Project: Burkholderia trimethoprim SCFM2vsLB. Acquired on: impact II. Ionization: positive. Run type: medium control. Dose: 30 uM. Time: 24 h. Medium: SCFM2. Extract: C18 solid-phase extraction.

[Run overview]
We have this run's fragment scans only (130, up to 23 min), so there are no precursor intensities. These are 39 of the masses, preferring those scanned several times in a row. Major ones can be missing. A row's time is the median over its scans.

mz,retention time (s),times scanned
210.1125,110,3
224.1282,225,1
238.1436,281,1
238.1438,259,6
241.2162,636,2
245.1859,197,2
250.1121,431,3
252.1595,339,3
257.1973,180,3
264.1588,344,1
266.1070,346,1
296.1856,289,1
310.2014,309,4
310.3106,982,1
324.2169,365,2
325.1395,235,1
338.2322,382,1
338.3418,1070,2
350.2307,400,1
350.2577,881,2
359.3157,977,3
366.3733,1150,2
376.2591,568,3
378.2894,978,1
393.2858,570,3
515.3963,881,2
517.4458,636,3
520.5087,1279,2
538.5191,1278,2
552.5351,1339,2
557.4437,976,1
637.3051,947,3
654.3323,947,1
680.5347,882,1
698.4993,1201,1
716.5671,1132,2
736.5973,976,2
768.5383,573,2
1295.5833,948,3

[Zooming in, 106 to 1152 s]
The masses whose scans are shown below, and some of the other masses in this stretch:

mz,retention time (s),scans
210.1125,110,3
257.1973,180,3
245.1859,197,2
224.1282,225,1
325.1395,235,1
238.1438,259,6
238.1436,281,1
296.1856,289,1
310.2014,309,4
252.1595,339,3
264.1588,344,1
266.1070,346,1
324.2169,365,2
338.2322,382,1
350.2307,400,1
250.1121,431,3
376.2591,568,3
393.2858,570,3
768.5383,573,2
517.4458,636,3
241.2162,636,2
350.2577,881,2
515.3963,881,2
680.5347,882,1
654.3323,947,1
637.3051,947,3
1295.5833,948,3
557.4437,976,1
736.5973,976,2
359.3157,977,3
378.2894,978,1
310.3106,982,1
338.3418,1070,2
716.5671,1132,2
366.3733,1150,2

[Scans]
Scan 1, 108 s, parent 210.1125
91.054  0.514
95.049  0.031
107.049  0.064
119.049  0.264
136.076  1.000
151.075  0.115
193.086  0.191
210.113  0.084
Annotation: C11H15NO3, [M+H]+: Tyrosine ethyl ester or an isomer (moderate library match). c1(CC(N)C(=O)OCC)ccc(O)cc1.
Peak assignments: m/z 91.054 C7H7+ loss of C4H9NO3 | m/z 107.049 C7H7O+ loss of C4H9NO2 | m/z 119.049 C8H7O+ loss of C3H9NO2 | m/z 136.076 C8H10NO+ loss of C3H6O2 | m/z 151.075 C9H11O2+ loss of C2H5NO | m/z 193.086 C11H13O3+ loss of NH3 | m/z 210.113 C11H16NO3+ precursor

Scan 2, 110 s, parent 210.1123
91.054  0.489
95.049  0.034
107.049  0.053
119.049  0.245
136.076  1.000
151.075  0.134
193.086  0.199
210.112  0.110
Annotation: Formula C11H15NO3, ion [M+H]+. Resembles Tyrosine ethyl ester (CCOC(=O)C(N)Cc1ccc(O)cc1) but not peak for peak; possibly an isomer. Class: Organic acids and derivatives > Carboxylic acids and derivatives.
Peak assignments: m/z 91.054 C7H7+ loss of C4H9NO3 | m/z 107.049 C7H7O+ loss of C4H9NO2 | m/z 119.049 C8H7O+ loss of C3H9NO2 | m/z 136.076 C8H10NO+ loss of C3H6O2 | m/z 151.075 C9H11O2+ loss of C2H5NO | m/z 193.086 C11H13O3+ loss of NH3 | m/z 210.112 C11H16NO3+ precursor

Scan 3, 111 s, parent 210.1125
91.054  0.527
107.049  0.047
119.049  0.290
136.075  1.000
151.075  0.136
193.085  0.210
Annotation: [M+H]+ of C11H15NO3. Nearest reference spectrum Tyrosine ethyl ester, CCOC(=O)C(N)Cc1ccc(O)cc1; the fit is partial, so an isomer is as likely.
Peak assignments: m/z 91.054 C7H7+ loss of C4H9NO3 | m/z 107.049 C7H7O+ loss of C4H9NO2 | m/z 119.049 C8H7O+ loss of C3H9NO2 | m/z 136.075 C8H10NO+ loss of C3H6O2 | m/z 151.075 C9H11O2+ loss of C2H5NO | m/z 193.085 C11H13O3+ loss of NH3

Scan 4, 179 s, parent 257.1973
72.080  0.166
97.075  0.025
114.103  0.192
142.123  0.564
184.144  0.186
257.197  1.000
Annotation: Likely formula C12H24N4O2 ([M+H]+, ion C12H25N4O2+).
Peak assignments: m/z 72.080 C4H10N+ loss of C8H15N3O2 | m/z 97.075 C5H9N2+ loss of C7H16N2O2 | m/z 114.103 C5H12N3+ loss of C7H13NO2 | m/z 142.123 C8H16NO+ loss of C4H9N3O | m/z 184.144 C9H18N3O+ loss of C3H7NO | m/z 257.197 C12H25N4O2+ precursor

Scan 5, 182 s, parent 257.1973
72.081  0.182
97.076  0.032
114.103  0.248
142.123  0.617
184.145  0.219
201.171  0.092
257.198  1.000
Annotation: Likely formula C12H24N4O2 ([M+H]+, ion C12H25N4O2+).
Peak assignments: m/z 72.081 C4H10N+ loss of C8H15N3O2 | m/z 97.076 C5H9N2+ loss of C7H16N2O2 | m/z 114.103 C5H12N3+ loss of C7H13NO2 | m/z 142.123 C8H16NO+ loss of C4H9N3O | m/z 184.145 C9H18N3O+ loss of C3H7NO | m/z 201.171 C9H21N4O+ loss of C3H4O | m/z 257.198 C12H25N4O2+ precursor

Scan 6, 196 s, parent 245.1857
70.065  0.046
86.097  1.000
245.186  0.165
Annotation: Ion formula C12H25N2O3+; adduct and structure open.
Structure candidates for C12H24N2O3 [M+H]+, most likely first: 0.11 Leucylleucine, CC(C)CC(N)C(=O)NC(CC(C)C)C(=O)O | 0.04 H-Leu-Ile-OH, CCC(C)C(NC(=O)C(N)CC(C)C)C(=O)O | 0.85 other
Peak assignments: m/z 70.065 C4H8N+ loss of C8H17NO3 | m/z 86.097 C5H12N+ loss of C7H13NO3 | m/z 245.186 C12H25N2O3+ precursor

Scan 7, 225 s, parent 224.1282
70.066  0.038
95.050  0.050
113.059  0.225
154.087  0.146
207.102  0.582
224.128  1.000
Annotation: Ion formula C12H18NO3+; adduct and structure open.
Peak assignments: m/z 70.066 C4H8N+ loss of C8H10O3 | m/z 95.050 C6H7O+ loss of C6H11NO2 | m/z 113.059 C6H9O2+ loss of C6H9NO | m/z 154.087 C8H12NO2+ loss of C4H6O | m/z 207.102 C12H15O3+ loss of NH3 | m/z 224.128 C12H18NO3+ precursor

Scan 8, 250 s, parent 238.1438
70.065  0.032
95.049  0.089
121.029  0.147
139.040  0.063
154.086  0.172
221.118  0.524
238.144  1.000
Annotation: Ion formula C13H20NO3+; adduct and structure open.
Peak assignments: m/z 70.065 C4H8N+ loss of C9H12O3 | m/z 95.049 C6H7O+ loss of C7H13NO2 | m/z 121.029 C7H5O2+ loss of C6H15NO | m/z 139.040 C7H7O3+ loss of C6H13N | m/z 154.086 C8H12NO2+ loss of C5H8O | m/z 221.118 C13H17O3+ loss of NH3 | m/z 238.144 C13H20NO3+ precursor

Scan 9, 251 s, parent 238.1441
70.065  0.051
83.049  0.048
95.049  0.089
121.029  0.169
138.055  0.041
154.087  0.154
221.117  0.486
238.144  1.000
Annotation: Likely formula C13H19NO3 ([M+H]+, ion C13H20NO3+).
Peak assignments: m/z 70.065 C4H8N+ loss of C9H12O3 | m/z 83.049 C5H7O+ loss of C8H13NO2 | m/z 95.049 C6H7O+ loss of C7H13NO2 | m/z 121.029 C7H5O2+ loss of C6H15NO | m/z 138.055 C7H8NO2+ loss of C6H12O | m/z 154.087 C8H12NO2+ loss of C5H8O | m/z 221.117 C13H17O3+ loss of NH3 | m/z 238.144 C13H20NO3+ precursor

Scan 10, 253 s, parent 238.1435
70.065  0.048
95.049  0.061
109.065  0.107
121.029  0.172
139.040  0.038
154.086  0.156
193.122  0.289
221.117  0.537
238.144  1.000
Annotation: Ion formula C13H20NO3+; adduct and structure open.
Peak assignments: m/z 70.065 C4H8N+ loss of C9H12O3 | m/z 95.049 C6H7O+ loss of C7H13NO2 | m/z 109.065 C7H9O+ loss of C6H11NO2 | m/z 121.029 C7H5O2+ loss of C6H15NO | m/z 139.040 C7H7O3+ loss of C6H13N | m/z 154.086 C8H12NO2+ loss of C5H8O | m/z 193.122 C12H17O2+ loss of CH3NO | m/z 221.117 C13H17O3+ loss of NH3 | m/z 238.144 C13H20NO3+ precursor

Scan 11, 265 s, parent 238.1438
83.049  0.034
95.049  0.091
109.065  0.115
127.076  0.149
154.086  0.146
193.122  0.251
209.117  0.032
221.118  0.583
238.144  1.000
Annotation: Ion formula C13H20NO3+; adduct and structure open.
Peak assignments: m/z 83.049 C5H7O+ loss of C8H13NO2 | m/z 95.049 C6H7O+ loss of C7H13NO2 | m/z 109.065 C7H9O+ loss of C6H11NO2 | m/z 127.076 C7H11O2+ loss of C6H9NO | m/z 154.086 C8H12NO2+ loss of C5H8O | m/z 193.122 C12H17O2+ loss of CH3NO | m/z 209.117 C12H17O3+ loss of CH3N | m/z 221.118 C13H17O3+ loss of NH3 | m/z 238.144 C13H20NO3+ precursor

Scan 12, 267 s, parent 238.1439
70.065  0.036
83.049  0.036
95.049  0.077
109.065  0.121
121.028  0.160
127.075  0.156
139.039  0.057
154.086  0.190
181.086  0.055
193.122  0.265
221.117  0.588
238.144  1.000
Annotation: Ion formula C13H20NO3+; adduct and structure open.
Peak assignments: m/z 70.065 C4H8N+ loss of C9H12O3 | m/z 83.049 C5H7O+ loss of C8H13NO2 | m/z 95.049 C6H7O+ loss of C7H13NO2 | m/z 109.065 C7H9O+ loss of C6H11NO2 | m/z 121.028 C7H5O2+ loss of C6H15NO | m/z 127.075 C7H11O2+ loss of C6H9NO | m/z 139.039 C7H7O3+ loss of C6H13N | m/z 154.086 C8H12NO2+ loss of C5H8O | m/z 181.086 C10H13O3+ loss of C3H7N | m/z 193.122 C12H17O2+ loss of CH3NO | m/z 221.117 C13H17O3+ loss of NH3 | m/z 238.144 C13H20NO3+ precursor

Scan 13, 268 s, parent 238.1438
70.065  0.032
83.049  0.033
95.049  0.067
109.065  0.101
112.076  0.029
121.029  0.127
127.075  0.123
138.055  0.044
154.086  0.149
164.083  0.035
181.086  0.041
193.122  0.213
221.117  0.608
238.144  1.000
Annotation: Ion formula C13H20NO3+; adduct and structure open.
Peak assignments: m/z 70.065 C4H8N+ loss of C9H12O3 | m/z 83.049 C5H7O+ loss of C8H13NO2 | m/z 95.049 C6H7O+ loss of C7H13NO2 | m/z 109.065 C7H9O+ loss of C6H11NO2 | m/z 112.076 C6H10NO+ loss of C7H10O2 | m/z 121.029 C7H5O2+ loss of C6H15NO | m/z 127.075 C7H11O2+ loss of C6H9NO | m/z 138.055 C7H8NO2+ loss of C6H12O | m/z 154.086 C8H12NO2+ loss of C5H8O | m/z 181.086 C10H13O3+ loss of C3H7N | m/z 193.122 C12H17O2+ loss of CH3NO | m/z 221.117 C13H17O3+ loss of NH3 | m/z 238.144 C13H20NO3+ precursor

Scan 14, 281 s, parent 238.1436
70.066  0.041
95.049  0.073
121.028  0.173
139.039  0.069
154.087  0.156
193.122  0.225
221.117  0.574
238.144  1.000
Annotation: Ion formula C13H20NO3+; adduct and structure open.
Peak assignments: m/z 70.066 C4H8N+ loss of C9H12O3 | m/z 95.049 C6H7O+ loss of C7H13NO2 | m/z 121.028 C7H5O2+ loss of C6H15NO | m/z 139.039 C7H7O3+ loss of C6H13N | m/z 154.087 C8H12NO2+ loss of C5H8O | m/z 193.122 C12H17O2+ loss of CH3NO | m/z 221.117 C13H17O3+ loss of NH3 | m/z 238.144 C13H20NO3+ precursor

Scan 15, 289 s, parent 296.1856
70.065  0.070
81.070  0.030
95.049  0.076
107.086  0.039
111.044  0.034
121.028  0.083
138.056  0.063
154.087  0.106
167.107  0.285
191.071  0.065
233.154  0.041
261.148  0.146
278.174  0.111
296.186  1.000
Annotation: Ion formula C16H26NO4+; adduct and structure open.
Peak assignments: m/z 70.065 C4H8N+ | m/z 81.070 C6H9+ | m/z 95.049 C6H7O+ | m/z 107.086 C8H11+ loss of C8H15NO4 | m/z 111.044 C6H7O2+ loss of C10H19NO2 | m/z 121.028 C7H5O2+ loss of C9H21NO2 | m/z 138.056 C7H8NO2+ loss of C9H18O2 | m/z 154.087 C8H12NO2+ loss of C8H14O2 | m/z 167.107 C10H15O2+ loss of C6H11NO2 | m/z 233.154 C15H21O2+ loss of CH5NO2 | m/z 261.148 C16H21O3+ loss of H2O + NH3 | m/z 278.174 C16H24NO3+ loss of H2O | m/z 296.186 C16H26NO4+ precursor

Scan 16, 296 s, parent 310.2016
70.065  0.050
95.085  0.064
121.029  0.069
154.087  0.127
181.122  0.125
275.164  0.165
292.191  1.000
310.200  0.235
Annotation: Ion formula C17H28NO4+; adduct and structure open.
Peak assignments: m/z 70.065 C4H8N+ | m/z 95.085 C7H11+ | m/z 121.029 C7H5O2+ loss of C10H23NO2 | m/z 154.087 C8H12NO2+ loss of C9H16O2 | m/z 181.122 C11H17O2+ loss of C6H11NO2 | m/z 275.164 C17H23O3+ loss of H2O + NH3 | m/z 292.191 C17H26NO3+ loss of H2O | m/z 310.200 C17H28NO4+ precursor

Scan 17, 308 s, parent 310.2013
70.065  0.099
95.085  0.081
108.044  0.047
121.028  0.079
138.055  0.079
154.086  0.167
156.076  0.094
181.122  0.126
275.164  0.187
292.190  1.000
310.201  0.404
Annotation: Ion formula C17H28NO4+; adduct and structure open.
Peak assignments: m/z 70.065 C4H8N+ | m/z 95.085 C7H11+ | m/z 108.044 C6H6NO+ | m/z 121.028 C7H5O2+ loss of C10H23NO2 | m/z 138.055 C7H8NO2+ loss of C10H20O2 | m/z 154.086 C8H12NO2+ loss of C9H16O2 | m/z 181.122 C11H17O2+ loss of C6H11NO2 | m/z 275.164 C17H23O3+ loss of H2O + NH3 | m/z 292.190 C17H26NO3+ loss of H2O | m/z 310.201 C17H28NO4+ precursor

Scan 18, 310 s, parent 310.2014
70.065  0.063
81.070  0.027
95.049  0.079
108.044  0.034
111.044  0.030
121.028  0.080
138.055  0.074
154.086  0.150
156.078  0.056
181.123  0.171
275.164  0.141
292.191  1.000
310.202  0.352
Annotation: Ion formula C17H28NO4+; adduct and structure open.
Peak assignments: m/z 70.065 C4H8N+ | m/z 95.049 C6H7O+ | m/z 121.028 C7H5O2+ loss of C10H23NO2 | m/z 138.055 C7H8NO2+ loss of C10H20O2 | m/z 154.086 C8H12NO2+ loss of C9H16O2 | m/z 181.123 C11H17O2+ loss of C6H11NO2 | m/z 275.164 C17H23O3+ loss of H2O + NH3 | m/z 292.191 C17H26NO3+ loss of H2O | m/z 310.202 C17H28NO4+ precursor

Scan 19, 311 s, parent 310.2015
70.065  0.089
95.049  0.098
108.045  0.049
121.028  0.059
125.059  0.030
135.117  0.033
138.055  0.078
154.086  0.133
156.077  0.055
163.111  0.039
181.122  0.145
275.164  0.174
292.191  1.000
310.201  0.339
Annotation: Ion formula C17H28NO4+; adduct and structure open.
Peak assignments: m/z 70.065 C4H8N+ | m/z 95.049 C6H7O+ | m/z 108.045 C6H6NO+ | m/z 121.028 C7H5O2+ loss of C10H23NO2 | m/z 138.055 C7H8NO2+ loss of C10H20O2 | m/z 154.086 C8H12NO2+ loss of C9H16O2 | m/z 181.122 C11H17O2+ loss of C6H11NO2 | m/z 275.164 C17H23O3+ loss of H2O + NH3 | m/z 292.191 C17H26NO3+ loss of H2O | m/z 310.201 C17H28NO4+ precursor

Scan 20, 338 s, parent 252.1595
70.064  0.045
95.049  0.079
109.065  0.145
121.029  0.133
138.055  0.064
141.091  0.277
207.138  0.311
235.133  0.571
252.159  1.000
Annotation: Ion formula C14H22NO3+; adduct and structure open.
Peak assignments: m/z 70.064 C4H8N+ loss of C10H14O3 | m/z 95.049 C6H7O+ loss of C8H15NO2 | m/z 109.065 C7H9O+ loss of C7H13NO2 | m/z 121.029 C7H5O2+ loss of C7H17NO | m/z 138.055 C7H8NO2+ loss of C7H14O | m/z 141.091 C8H13O2+ loss of C6H9NO | m/z 207.138 C13H19O2+ loss of CH3NO | m/z 235.133 C14H19O3+ loss of NH3 | m/z 252.159 C14H22NO3+ precursor

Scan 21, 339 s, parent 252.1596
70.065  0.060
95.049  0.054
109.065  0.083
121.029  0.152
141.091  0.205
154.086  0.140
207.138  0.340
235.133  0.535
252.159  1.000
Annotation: Ion formula C14H22NO3+; adduct and structure open. Likely class: Pyrans.
Peak assignments: m/z 70.065 C4H8N+ loss of C10H14O3 | m/z 95.049 C6H7O+ loss of C8H15NO2 | m/z 109.065 C7H9O+ loss of C7H13NO2 | m/z 121.029 C7H5O2+ loss of C7H17NO | m/z 141.091 C8H13O2+ loss of C6H9NO | m/z 154.086 C8H12NO2+ loss of C6H10O | m/z 207.138 C13H19O2+ loss of CH3NO | m/z 235.133 C14H19O3+ loss of NH3 | m/z 252.159 C14H22NO3+ precursor

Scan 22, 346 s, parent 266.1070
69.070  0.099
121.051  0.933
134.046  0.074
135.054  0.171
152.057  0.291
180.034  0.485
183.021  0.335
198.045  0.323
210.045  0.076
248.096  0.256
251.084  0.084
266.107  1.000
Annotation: Likely formula C11H15N5OS ([M+H]+, ion C11H16N5OS+).
Structure candidates for C11H15N5OS [M+H]+, most likely first: 0.21 CC(C)=CCNc1nc(S(C)=O)nc2nc[nH]c12 (in silico) | 0.79 other
Peak assignments: m/z 69.070 C5H9+ loss of C6H7N5OS | m/z 121.051 C5H5N4+ loss of C6H11NOS | m/z 134.046 C5H4N5+ loss of C6H12OS | m/z 135.054 C7H7N2O+ loss of C4H9N3S | m/z 152.057 C5H6N5O+ loss of C6H10S | m/z 180.034 C6H6N5S+ loss of C5H10O | m/z 198.045 C6H8N5OS+ loss of C5H8 | m/z 210.045 C7H8N5OS+ loss of C4H8 | m/z 248.096 C11H14N5S+ loss of H2O | m/z 266.107 C11H16N5OS+ precursor

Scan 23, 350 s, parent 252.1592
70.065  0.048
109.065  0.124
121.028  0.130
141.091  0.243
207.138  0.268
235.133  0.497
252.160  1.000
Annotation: Ion formula C14H22NO3+; adduct and structure open.
Peak assignments: m/z 70.065 C4H8N+ loss of C10H14O3 | m/z 109.065 C7H9O+ loss of C7H13NO2 | m/z 121.028 C7H5O2+ loss of C7H17NO | m/z 141.091 C8H13O2+ loss of C6H9NO | m/z 207.138 C13H19O2+ loss of CH3NO | m/z 235.133 C14H19O3+ loss of NH3 | m/z 252.160 C14H22NO3+ precursor

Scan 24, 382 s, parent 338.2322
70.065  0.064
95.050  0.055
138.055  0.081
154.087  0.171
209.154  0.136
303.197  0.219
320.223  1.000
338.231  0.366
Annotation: Likely formula C19H31NO4 ([M+H]+, ion C19H32NO4+).
Peak assignments: m/z 70.065 C4H8N+ | m/z 95.050 C6H7O+ | m/z 138.055 C7H8NO2+ | m/z 154.087 C8H12NO2+ loss of C11H20O2 | m/z 209.154 C13H21O2+ loss of C6H11NO2 | m/z 303.197 C19H27O3+ loss of H2O + NH3 | m/z 320.223 C19H30NO3+ loss of H2O | m/z 338.231 C19H32NO4+ precursor

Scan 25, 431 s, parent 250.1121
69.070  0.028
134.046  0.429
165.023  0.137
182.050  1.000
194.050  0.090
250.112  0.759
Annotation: Likely formula C11H15N5S ([M+H]+, ion C11H16N5S+). Likely class: Imidazopyrimidines.
Structure candidates for C11H15N5S [M+H]+, most likely first: 0.34 N-(3-methylbut-2-enyl)-2-methylsulfanyl-7H-purin-6-amine, CSc1nc(NCC=C(C)C)c2[nH]cnc2n1 | 0.66 other
Peak assignments: m/z 134.046 C5H4N5+ loss of C6H12S | m/z 165.023 C6H5N4S+ loss of C5H11N | m/z 182.050 C6H8N5S+ loss of C5H8 | m/z 194.050 C7H8N5S+ loss of C4H8 | m/z 250.112 C11H16N5S+ precursor

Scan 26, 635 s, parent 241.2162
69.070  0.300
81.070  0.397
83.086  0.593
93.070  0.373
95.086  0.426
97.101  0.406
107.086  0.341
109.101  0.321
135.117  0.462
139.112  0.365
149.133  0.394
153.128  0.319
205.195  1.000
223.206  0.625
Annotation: Ion formula C15H29O2+; adduct and structure open.
Peak assignments: m/z 69.070 C5H9+ loss of C10H20O2 | m/z 81.070 C6H9+ loss of C9H20O2 | m/z 83.086 C6H11+ loss of C9H18O2 | m/z 93.070 C7H9+ | m/z 95.086 C7H11+ loss of C8H18O2 | m/z 97.101 C7H13+ loss of C8H16O2 | m/z 107.086 C8H11+ | m/z 109.101 C8H13+ loss of C7H16O2 | m/z 139.112 C9H15O+ loss of C6H14O | m/z 153.128 C10H17O+ loss of C5H12O | m/z 205.195 C15H25+ loss of 2 H2O | m/z 223.206 C15H27O+ loss of H2O

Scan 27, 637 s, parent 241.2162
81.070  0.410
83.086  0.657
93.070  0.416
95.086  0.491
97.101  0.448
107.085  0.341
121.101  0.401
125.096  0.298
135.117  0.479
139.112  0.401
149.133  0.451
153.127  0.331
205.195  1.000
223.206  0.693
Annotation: Ion formula C15H29O2+; adduct and structure open.
Peak assignments: m/z 81.070 C6H9+ loss of C9H20O2 | m/z 83.086 C6H11+ loss of C9H18O2 | m/z 93.070 C7H9+ | m/z 95.086 C7H11+ loss of C8H18O2 | m/z 97.101 C7H13+ loss of C8H16O2 | m/z 107.085 C8H11+ | m/z 121.101 C9H13+ | m/z 125.096 C8H13O+ loss of C7H16O | m/z 139.112 C9H15O+ loss of C6H14O | m/z 153.127 C10H17O+ loss of C5H12O | m/z 205.195 C15H25+ loss of 2 H2O | m/z 223.206 C15H27O+ loss of H2O

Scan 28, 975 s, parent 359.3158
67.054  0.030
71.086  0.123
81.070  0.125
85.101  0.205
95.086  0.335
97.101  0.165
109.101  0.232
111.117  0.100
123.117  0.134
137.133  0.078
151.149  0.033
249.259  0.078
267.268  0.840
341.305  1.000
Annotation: [M+H]+ of C21H42O4. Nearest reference: MG 18:0; the fit is partial. Compound class: monoacylglycerol.
Peak assignments: m/z 67.054 C5H7+ | m/z 71.086 C5H11+ | m/z 81.070 C6H9+ | m/z 85.101 C6H13+ | m/z 95.086 C7H11+ | m/z 97.101 C7H13+ | m/z 109.101 C8H13+ | m/z 111.117 C8H15+ | m/z 123.117 C9H15+ | m/z 137.133 C10H17+ | m/z 151.149 C11H19+ | m/z 249.259 C18H33+ | m/z 267.268 C18H35O+ loss of C3H8O3 | m/z 341.305 C21H41O3+ loss of H2O

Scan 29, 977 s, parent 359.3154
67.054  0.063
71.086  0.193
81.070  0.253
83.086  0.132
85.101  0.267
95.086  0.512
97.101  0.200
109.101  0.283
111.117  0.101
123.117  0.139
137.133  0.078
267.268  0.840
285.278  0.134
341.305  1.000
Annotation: [M+H]+ of C21H42O4. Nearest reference: MG 18:0; the fit is partial.
Peak assignments: m/z 67.054 C5H7+ | m/z 71.086 C5H11+ | m/z 81.070 C6H9+ | m/z 83.086 C6H11+ | m/z 85.101 C6H13+ | m/z 95.086 C7H11+ | m/z 97.101 C7H13+ | m/z 109.101 C8H13+ | m/z 111.117 C8H15+ | m/z 123.117 C9H15+ | m/z 137.133 C10H17+ | m/z 267.268 C18H35O+ loss of C3H8O3 | m/z 285.278 C18H37O2+ loss of C3H6O2 | m/z 341.305 C21H41O3+ loss of H2O

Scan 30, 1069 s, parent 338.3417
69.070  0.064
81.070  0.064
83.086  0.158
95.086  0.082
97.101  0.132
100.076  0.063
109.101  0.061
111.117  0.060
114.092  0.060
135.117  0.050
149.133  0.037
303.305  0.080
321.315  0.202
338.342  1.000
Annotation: Tentative: FA 22:1 amide (C22H43NO, [M+H]+). Double-bond position and branching are not determined. Compound class: fatty acid amide.
Peak assignments: m/z 81.070 C6H9+ | m/z 83.086 C6H11+ | m/z 95.086 C7H11+ | m/z 97.101 C7H13+ | m/z 100.076 C5H10NO+ | m/z 109.101 C8H13+ | m/z 111.117 C8H15+ | m/z 114.092 C6H12NO+ | m/z 135.117 C10H15+ | m/z 149.133 C11H17+ | m/z 303.305 C22H39+ loss of H2O + NH3 | m/z 321.315 C22H41O+ loss of NH3 | m/z 338.342 C22H44NO+ precursor

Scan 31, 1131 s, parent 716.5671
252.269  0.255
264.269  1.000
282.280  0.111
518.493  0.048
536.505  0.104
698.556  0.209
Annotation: C40H77NO9, seen as [M+H]+: HexCer 34:1;O3. Sum composition; the individual chains are not resolved.
Peak assignments: m/z 252.269 C17H34N+ | m/z 264.269 C18H34N+ | m/z 282.280 C18H36NO+ | m/z 536.505 C34H66NO3+ loss of C6H12O6 | m/z 698.556 C40H76NO8+ loss of H2O

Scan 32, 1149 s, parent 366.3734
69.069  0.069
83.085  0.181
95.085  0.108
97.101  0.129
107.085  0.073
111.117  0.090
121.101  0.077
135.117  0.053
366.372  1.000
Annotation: Ion formula C24H48NO+; adduct and structure open.
Peak assignments: m/z 69.069 C5H9+ | m/z 83.085 C6H11+ | m/z 95.085 C7H11+ | m/z 97.101 C7H13+ | m/z 107.085 C8H11+ | m/z 111.117 C8H15+ | m/z 121.101 C9H13+ | m/z 135.117 C10H15+ | m/z 366.372 C24H48NO+ precursor

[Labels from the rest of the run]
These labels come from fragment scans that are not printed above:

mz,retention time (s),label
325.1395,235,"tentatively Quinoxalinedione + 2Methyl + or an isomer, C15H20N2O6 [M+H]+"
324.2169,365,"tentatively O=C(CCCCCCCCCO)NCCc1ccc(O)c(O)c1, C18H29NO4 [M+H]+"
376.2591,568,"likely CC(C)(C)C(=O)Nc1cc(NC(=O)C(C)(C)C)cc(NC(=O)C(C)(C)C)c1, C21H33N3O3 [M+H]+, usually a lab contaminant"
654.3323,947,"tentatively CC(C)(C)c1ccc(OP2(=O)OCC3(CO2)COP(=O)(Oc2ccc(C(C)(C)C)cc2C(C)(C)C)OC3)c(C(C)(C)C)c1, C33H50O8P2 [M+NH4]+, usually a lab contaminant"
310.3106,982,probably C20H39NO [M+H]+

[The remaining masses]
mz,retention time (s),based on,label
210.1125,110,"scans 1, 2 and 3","tentatively Tyrosine ethyl ester or an isomer, C11H15NO3 [M+H]+"
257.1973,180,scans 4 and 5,probably C12H24N4O2 [M+H]+
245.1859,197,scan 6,C12H25N2O3+
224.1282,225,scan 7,C12H18NO3+
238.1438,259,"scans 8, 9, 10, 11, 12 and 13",probably C13H19NO3 [M+H]+
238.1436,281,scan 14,C13H20NO3+
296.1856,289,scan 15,C16H26NO4+
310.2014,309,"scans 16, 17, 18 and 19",C17H28NO4+
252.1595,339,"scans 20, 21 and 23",C14H22NO3+
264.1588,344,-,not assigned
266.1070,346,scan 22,probably C11H15N5OS [M+H]+
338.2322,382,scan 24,probably C19H31NO4 [M+H]+
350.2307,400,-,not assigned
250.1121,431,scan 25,probably C11H15N5S [M+H]+
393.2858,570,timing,"probably [M+NH4]+ of the molecule that gives 376.2591 (C21H33N3O3), usually a lab contaminant"
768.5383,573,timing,"probably [2M+NH4]+ of the molecule that gives 376.2591 (C21H33N3O3), usually a lab contaminant"
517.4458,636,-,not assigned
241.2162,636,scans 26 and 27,C15H29O2+
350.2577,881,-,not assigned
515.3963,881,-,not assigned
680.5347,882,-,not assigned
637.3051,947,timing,"probably [M+H]+ of the molecule that gives 654.3323 (C33H50O8P2), usually a lab contaminant"
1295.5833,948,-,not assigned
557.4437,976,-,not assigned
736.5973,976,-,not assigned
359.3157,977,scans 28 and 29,"tentatively MG 18:0 or an isomer, C21H42O4 [M+H]+"
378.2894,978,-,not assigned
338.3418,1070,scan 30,"tentatively FA 22:1 amide or an isomer, C22H43NO [M+H]+, usually a lab contaminant"
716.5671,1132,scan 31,"putatively HexCer 34:1;O3, C40H77NO9 [M+H]+"
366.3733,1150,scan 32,C24H48NO+

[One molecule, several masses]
- At 568 s, 3 masses probably come from one molecule, likely CC(C)(C)C(=O)Nc1cc(NC(=O)C(C)(C)C)cc(NC(=O)C(C)(C)C)c1 (C21H33N3O3), usually a lab contaminant: 376.2591 [M+H]+, 393.2858 [M+NH4]+ and 768.5383 [2M+NH4]+.
- At 947 s, 2 masses probably come from one molecule, tentatively CC(C)(C)c1ccc(OP2(=O)OCC3(CO2)COP(=O)(Oc2ccc(C(C)(C)C)cc2C(C)(C)C)OC3)c(C(C)(C)C)c1 (C33H50O8P2), usually a lab contaminant: 654.3323 [M+NH4]+ and 637.3051 [M+H]+.